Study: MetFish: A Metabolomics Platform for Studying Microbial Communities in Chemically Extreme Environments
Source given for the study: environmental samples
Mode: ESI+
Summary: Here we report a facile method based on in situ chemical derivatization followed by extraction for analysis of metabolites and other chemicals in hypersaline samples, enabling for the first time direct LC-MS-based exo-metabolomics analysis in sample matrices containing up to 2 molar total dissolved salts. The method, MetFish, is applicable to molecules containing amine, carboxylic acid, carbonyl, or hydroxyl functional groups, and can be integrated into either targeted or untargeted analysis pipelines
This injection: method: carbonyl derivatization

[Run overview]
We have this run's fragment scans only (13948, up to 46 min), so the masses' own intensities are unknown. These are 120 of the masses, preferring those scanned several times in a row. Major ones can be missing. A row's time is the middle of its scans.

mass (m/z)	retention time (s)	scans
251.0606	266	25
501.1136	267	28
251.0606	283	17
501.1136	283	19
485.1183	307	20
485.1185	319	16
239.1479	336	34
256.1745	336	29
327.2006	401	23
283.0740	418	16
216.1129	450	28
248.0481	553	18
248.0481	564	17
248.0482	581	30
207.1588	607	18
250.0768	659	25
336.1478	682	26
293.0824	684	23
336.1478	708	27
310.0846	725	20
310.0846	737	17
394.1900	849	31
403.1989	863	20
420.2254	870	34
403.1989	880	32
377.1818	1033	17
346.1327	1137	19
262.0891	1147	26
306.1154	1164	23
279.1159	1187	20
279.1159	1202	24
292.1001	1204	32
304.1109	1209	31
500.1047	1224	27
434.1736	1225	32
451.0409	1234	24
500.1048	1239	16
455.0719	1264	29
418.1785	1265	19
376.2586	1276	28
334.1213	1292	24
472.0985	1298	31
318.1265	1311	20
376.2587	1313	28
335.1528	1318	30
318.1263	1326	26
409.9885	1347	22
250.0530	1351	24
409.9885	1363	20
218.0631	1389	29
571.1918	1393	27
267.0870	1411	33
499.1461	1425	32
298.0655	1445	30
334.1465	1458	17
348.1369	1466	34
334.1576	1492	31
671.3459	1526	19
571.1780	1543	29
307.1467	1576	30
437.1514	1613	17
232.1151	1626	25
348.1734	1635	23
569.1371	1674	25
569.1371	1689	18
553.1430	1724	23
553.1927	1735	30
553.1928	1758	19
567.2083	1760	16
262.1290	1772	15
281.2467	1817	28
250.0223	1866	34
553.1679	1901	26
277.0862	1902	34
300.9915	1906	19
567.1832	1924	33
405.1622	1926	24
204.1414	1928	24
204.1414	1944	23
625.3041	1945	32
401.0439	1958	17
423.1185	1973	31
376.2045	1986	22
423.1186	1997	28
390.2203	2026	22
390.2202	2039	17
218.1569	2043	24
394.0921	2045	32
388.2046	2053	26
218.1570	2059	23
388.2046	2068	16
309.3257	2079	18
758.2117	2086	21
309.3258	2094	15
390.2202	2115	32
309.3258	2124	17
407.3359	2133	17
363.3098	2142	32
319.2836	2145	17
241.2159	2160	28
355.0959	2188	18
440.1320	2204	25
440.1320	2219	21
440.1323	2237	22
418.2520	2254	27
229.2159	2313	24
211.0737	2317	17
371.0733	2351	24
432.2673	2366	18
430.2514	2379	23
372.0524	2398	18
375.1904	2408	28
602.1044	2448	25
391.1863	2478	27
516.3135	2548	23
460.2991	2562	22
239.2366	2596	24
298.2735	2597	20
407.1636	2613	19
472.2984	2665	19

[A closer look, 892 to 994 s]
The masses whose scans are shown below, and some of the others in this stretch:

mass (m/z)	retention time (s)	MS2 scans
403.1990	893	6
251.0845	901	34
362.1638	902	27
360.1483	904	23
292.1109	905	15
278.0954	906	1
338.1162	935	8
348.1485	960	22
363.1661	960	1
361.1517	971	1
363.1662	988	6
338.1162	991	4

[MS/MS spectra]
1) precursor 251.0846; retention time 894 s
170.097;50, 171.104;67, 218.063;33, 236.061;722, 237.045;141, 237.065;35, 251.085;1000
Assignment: Likely Dansylamide, CN(C)c1cccc2c(S(N)(=O)=O)cccc12 (C12H14N2O2S, [M+H]+). Estimated probability 0.75. Class: Naphthalenes.
Possible structures for C12H14N2O2S [M+H]+ (probability):
0.75 Dansylamide, CN(C)c1cccc2c(S(N)(=O)=O)cccc12
0.25 something else
Peak formulas, by exact mass:
251.085 = C12H15N2O2S+ (precursor)
170.097 = C12H12N+ loss of H3NO2S

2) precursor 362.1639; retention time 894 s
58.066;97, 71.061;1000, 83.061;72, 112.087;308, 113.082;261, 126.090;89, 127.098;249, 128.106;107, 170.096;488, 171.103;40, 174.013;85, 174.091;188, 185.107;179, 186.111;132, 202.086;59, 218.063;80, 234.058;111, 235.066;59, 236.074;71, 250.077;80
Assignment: Ion formula probably C17H24N5O2S+. Estimated probability 0.66.
Peak formulas, by exact mass:
250.077 = C10H12N5OS+
236.074 = C12H14NO2S+
235.066 = C10H11N4OS+
234.058 = C12H12NO2S+
202.086 = C12H12NO2+
185.107 = C12H13N2+
170.096 = C12H12N+
127.098 = C5H11N4+
113.082 = C4H9N4+
112.087 = C5H10N3+
83.061 = C4H7N2+
71.061 = C3H7N2+
58.066 = C3H8N+

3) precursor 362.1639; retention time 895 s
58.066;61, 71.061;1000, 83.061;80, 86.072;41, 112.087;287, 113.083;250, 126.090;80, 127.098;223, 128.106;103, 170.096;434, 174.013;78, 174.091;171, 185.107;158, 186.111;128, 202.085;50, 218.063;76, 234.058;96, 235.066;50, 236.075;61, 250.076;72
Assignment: Ion formula probably C17H24N5O2S+. Estimated probability 0.66.
Peak formulas, by exact mass:
250.076 = C10H12N5OS+
236.075 = C12H14NO2S+
235.066 = C10H11N4OS+
234.058 = C12H12NO2S+
218.063 = C12H12NOS+
185.107 = C12H13N2+
170.096 = C12H12N+
127.098 = C5H11N4+
113.083 = C4H9N4+
112.087 = C5H10N3+
86.072 = C3H8N3+
83.061 = C4H7N2+
71.061 = C3H7N2+
58.066 = C3H8N+

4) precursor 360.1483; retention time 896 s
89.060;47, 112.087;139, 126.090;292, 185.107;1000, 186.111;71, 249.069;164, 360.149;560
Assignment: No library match. Formula: undetermined.

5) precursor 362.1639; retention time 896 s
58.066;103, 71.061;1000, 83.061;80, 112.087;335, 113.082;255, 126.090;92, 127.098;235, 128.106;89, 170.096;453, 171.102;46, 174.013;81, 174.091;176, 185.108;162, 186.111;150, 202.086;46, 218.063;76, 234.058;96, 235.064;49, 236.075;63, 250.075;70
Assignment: Ion formula probably C17H24N5O2S+. Estimated probability 0.66.
Peak formulas, by exact mass:
250.075 = C10H12N5OS+
236.075 = C12H14NO2S+
235.064 = C10H11N4OS+
234.058 = C12H12NO2S+
218.063 = C12H12NOS+
202.086 = C12H12NO2+
185.108 = C12H13N2+
170.096 = C12H12N+
127.098 = C5H11N4+
113.082 = C4H9N4+
112.087 = C5H10N3+
83.061 = C4H7N2+
71.061 = C3H7N2+
58.066 = C3H8N+

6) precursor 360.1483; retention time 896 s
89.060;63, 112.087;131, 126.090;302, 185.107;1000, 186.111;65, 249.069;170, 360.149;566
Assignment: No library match. Formula: undetermined. Low-mass fragments fit 89.060 C4H9O2+.

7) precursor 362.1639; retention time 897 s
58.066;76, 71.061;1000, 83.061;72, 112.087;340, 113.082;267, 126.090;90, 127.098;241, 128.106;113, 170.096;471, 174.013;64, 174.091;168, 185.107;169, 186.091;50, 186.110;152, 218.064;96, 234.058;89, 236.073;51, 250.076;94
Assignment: Ion formula probably C17H24N5O2S+. Estimated probability 0.66.
Peak formulas, by exact mass:
250.076 = C10H12N5OS+
218.064 = C12H12NOS+
186.091 = C12H12NO+
185.107 = C12H13N2+
170.096 = C12H12N+
127.098 = C5H11N4+
113.082 = C4H9N4+
112.087 = C5H10N3+
83.061 = C4H7N2+
71.061 = C3H7N2+
58.066 = C3H8N+

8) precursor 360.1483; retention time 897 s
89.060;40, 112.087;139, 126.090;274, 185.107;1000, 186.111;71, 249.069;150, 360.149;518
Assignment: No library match. Formula: undetermined.

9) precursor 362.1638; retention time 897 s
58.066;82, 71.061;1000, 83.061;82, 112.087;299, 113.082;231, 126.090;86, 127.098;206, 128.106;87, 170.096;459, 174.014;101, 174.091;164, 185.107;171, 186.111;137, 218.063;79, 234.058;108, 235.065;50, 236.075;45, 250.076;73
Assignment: Ion formula probably C17H24N5O2S+. Estimated probability 0.66.
Peak formulas, by exact mass:
250.076 = C10H12N5OS+
236.075 = C12H14NO2S+
235.065 = C10H11N4OS+
234.058 = C12H12NO2S+
218.063 = C12H12NOS+
185.107 = C12H13N2+
170.096 = C12H12N+
127.098 = C5H11N4+
113.082 = C4H9N4+
112.087 = C5H10N3+
83.061 = C4H7N2+
71.061 = C3H7N2+
58.066 = C3H8N+

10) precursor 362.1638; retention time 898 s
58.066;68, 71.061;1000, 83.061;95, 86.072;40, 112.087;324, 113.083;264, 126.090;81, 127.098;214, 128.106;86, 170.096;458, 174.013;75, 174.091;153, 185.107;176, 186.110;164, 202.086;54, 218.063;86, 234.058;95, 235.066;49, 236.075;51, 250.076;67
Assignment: Ion formula probably C17H24N5O2S+. Estimated probability 0.66.
Peak formulas, by exact mass:
250.076 = C10H12N5OS+
236.075 = C12H14NO2S+
235.066 = C10H11N4OS+
234.058 = C12H12NO2S+
218.063 = C12H12NOS+
185.107 = C12H13N2+
170.096 = C12H12N+
127.098 = C5H11N4+
113.083 = C4H9N4+
112.087 = C5H10N3+
86.072 = C3H8N3+
83.061 = C4H7N2+
71.061 = C3H7N2+
58.066 = C3H8N+

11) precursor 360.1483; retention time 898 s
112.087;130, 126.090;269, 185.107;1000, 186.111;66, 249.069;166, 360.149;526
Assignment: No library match. Formula: undetermined.

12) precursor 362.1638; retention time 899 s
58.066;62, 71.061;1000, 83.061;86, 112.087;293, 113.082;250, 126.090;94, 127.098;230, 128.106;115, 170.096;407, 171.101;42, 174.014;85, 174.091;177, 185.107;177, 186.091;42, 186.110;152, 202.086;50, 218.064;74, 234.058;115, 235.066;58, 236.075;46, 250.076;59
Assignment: Ion formula probably C17H24N5O2S+. Estimated probability 0.66.
Peak formulas, by exact mass:
250.076 = C10H12N5OS+
236.075 = C12H14NO2S+
235.066 = C10H11N4OS+
234.058 = C12H12NO2S+
218.064 = C12H12NOS+
202.086 = C12H12NO2+
186.091 = C12H12NO+
185.107 = C12H13N2+
170.096 = C12H12N+
127.098 = C5H11N4+
113.082 = C4H9N4+
112.087 = C5H10N3+
83.061 = C4H7N2+
71.061 = C3H7N2+
58.066 = C3H8N+

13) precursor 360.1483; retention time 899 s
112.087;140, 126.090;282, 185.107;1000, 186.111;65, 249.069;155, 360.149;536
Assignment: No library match. Formula: undetermined.

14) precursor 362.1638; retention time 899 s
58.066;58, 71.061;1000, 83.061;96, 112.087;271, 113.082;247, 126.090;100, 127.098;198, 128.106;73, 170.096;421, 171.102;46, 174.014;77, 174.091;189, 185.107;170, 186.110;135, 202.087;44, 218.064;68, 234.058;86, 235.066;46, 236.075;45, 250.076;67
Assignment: Ion formula probably C17H24N5O2S+. Estimated probability 0.66.
Peak formulas, by exact mass:
250.076 = C10H12N5OS+
236.075 = C12H14NO2S+
235.066 = C10H11N4OS+
234.058 = C12H12NO2S+
218.064 = C12H12NOS+
202.087 = C12H12NO2+
185.107 = C12H13N2+
170.096 = C12H12N+
127.098 = C5H11N4+
113.082 = C4H9N4+
112.087 = C5H10N3+
83.061 = C4H7N2+
71.061 = C3H7N2+
58.066 = C3H8N+

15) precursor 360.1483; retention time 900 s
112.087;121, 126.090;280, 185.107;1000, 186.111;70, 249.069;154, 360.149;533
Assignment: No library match. Formula: undetermined.

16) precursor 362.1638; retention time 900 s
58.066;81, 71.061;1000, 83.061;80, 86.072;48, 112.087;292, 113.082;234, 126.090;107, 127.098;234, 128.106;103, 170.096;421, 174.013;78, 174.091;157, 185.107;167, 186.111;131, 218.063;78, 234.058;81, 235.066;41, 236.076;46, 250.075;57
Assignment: Ion formula probably C17H24N5O2S+. Estimated probability 0.66.
Peak formulas, by exact mass:
250.075 = C10H12N5OS+
236.076 = C12H14NO2S+
235.066 = C10H11N4OS+
234.058 = C12H12NO2S+
218.063 = C12H12NOS+
185.107 = C12H13N2+
170.096 = C12H12N+
127.098 = C5H11N4+
113.082 = C4H9N4+
112.087 = C5H10N3+
86.072 = C3H8N3+
83.061 = C4H7N2+
71.061 = C3H7N2+
58.066 = C3H8N+

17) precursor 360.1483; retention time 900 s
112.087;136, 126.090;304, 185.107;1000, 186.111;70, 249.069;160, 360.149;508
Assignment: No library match. Formula: undetermined.

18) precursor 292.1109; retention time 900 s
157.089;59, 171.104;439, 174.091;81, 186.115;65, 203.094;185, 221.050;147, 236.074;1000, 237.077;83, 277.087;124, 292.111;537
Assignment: Tentatively CC=NNS(=O)(=O)c1cccc2c(N(C)C)cccc12 (C14H17N3O2S, [M+H]+). Estimated probability 0.57. Class: Naphthalenes.
Possible structures for C14H17N3O2S [M+H]+ (probability):
0.57 CC=NNS(=O)(=O)c1cccc2c(N(C)C)cccc12
0.43 something else
Peak formulas, by exact mass:
292.111 = C14H18N3O2S+ (precursor)
236.074 = C12H14NO2S+ loss of C2H4N2

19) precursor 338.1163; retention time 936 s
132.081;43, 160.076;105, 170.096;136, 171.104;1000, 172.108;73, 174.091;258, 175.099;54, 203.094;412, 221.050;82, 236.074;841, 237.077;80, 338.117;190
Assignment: Ion C15H20N3O4S+, likely [M+H]+ of C15H19N3O4S; structure open. Estimated probability 0.93. Class: Naphthalenes.
Possible structures for C15H19N3O4S [M+H]+ (probability):
0.15 DansylAla, CN(C)c1cccc2c(S(=O)(=O)NCC(N)C(=O)O)cccc12
0.13 CCOC(=O)NNS(=O)(=O)c1cccc2c(N(C)C)cccc12 (in silico)
0.03 CC(NNS(=O)(=O)c1cccc2c(N(C)C)cccc12)C(=O)O
0.69 something else
Peak formulas, by exact mass:
338.117 = C15H20N3O4S+ (precursor)
170.096 = C12H12N+
160.076 = C10H10NO+
132.081 = C9H10N+

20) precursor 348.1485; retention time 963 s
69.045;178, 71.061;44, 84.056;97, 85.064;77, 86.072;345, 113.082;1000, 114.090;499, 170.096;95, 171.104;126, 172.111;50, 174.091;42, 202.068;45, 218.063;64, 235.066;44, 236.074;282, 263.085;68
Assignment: Ion C16H22N5O2S+, likely [M+H]+ of C16H21N5O2S; structure open. Estimated probability 0.73.
Possible structures for C16H21N5O2S [M+H]+ (probability):
0.08 CN(C)c1cccc2c(S(=O)(=O)CNNC3=NCCN3)cccc12 (in silico)
0.07 CN(C)c1cccc2c(S(=O)(=O)N(C)NC3=NCCN3)cccc12 (in silico)
0.85 something else
Peak formulas, by exact mass:
263.085 = C13H15N2O2S+ loss of C3H7N3
236.074 = C12H14NO2S+
235.066 = C10H11N4OS+
218.063 = C12H12NOS+
202.068 = C12H12NS+
172.111 = C12H14N+
170.096 = C12H12N+
113.082 = C4H9N4+
86.072 = C3H8N3+
85.064 = C5H9O+
84.056 = C3H6N3+
71.061 = C3H7N2+
69.045 = C3H5N2+

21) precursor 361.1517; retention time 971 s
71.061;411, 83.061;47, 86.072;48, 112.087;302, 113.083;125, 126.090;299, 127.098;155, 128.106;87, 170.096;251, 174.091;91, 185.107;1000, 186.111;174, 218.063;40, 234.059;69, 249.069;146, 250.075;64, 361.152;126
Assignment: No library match. Ranked ion formulas (unconfirmed): C17H21N4O5+ 0.10. Low-mass fragments fit 71.061 C3H7N2+.

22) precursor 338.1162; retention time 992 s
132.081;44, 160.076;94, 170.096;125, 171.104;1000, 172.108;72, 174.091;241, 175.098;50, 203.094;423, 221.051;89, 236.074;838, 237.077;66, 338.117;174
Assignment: Ion C15H20N3O4S+, likely [M+H]+ of C15H19N3O4S; structure open. Estimated probability 0.93. Class: Naphthalenes.
Possible structures for C15H19N3O4S [M+H]+ (probability):
0.15 DansylAla, CN(C)c1cccc2c(S(=O)(=O)NCC(N)C(=O)O)cccc12
0.13 CCOC(=O)NNS(=O)(=O)c1cccc2c(N(C)C)cccc12 (in silico)
0.03 CC(NNS(=O)(=O)c1cccc2c(N(C)C)cccc12)C(=O)O
0.69 something else
Peak formulas, by exact mass:
338.117 = C15H20N3O4S+ (precursor)
175.098 = C8H15O4+
170.096 = C12H12N+
160.076 = C10H10NO+
132.081 = C9H10N+

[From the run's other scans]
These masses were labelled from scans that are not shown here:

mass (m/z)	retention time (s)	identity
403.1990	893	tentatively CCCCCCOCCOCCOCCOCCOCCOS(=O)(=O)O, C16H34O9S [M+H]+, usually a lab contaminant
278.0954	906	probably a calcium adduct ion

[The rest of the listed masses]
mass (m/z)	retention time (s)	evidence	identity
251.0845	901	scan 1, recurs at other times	likely Dansylamide, C12H14N2O2S [M+H]+ (perhaps background, or a peak's tail)
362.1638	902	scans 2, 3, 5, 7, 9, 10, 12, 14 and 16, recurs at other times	tentatively C17H24N5O2S+ (perhaps background, or a peak's tail)
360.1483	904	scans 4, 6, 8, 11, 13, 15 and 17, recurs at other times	no label (perhaps background, or a peak's tail)
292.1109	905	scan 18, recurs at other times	tentatively CC=NNS(=O)(=O)c1cccc2c(N(C)C)cccc12, C14H17N3O2S [M+H]+ (perhaps background, or a peak's tail)
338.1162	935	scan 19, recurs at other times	probably C15H19N3O4S [M+H]+ (perhaps background, or a peak's tail)
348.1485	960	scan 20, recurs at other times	probably C16H21N5O2S [M+H]+ (perhaps background, or a peak's tail)
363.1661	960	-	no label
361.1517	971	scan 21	no label
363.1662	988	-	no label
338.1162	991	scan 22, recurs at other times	probably C15H19N3O4S [M+H]+ (perhaps background, or a peak's tail)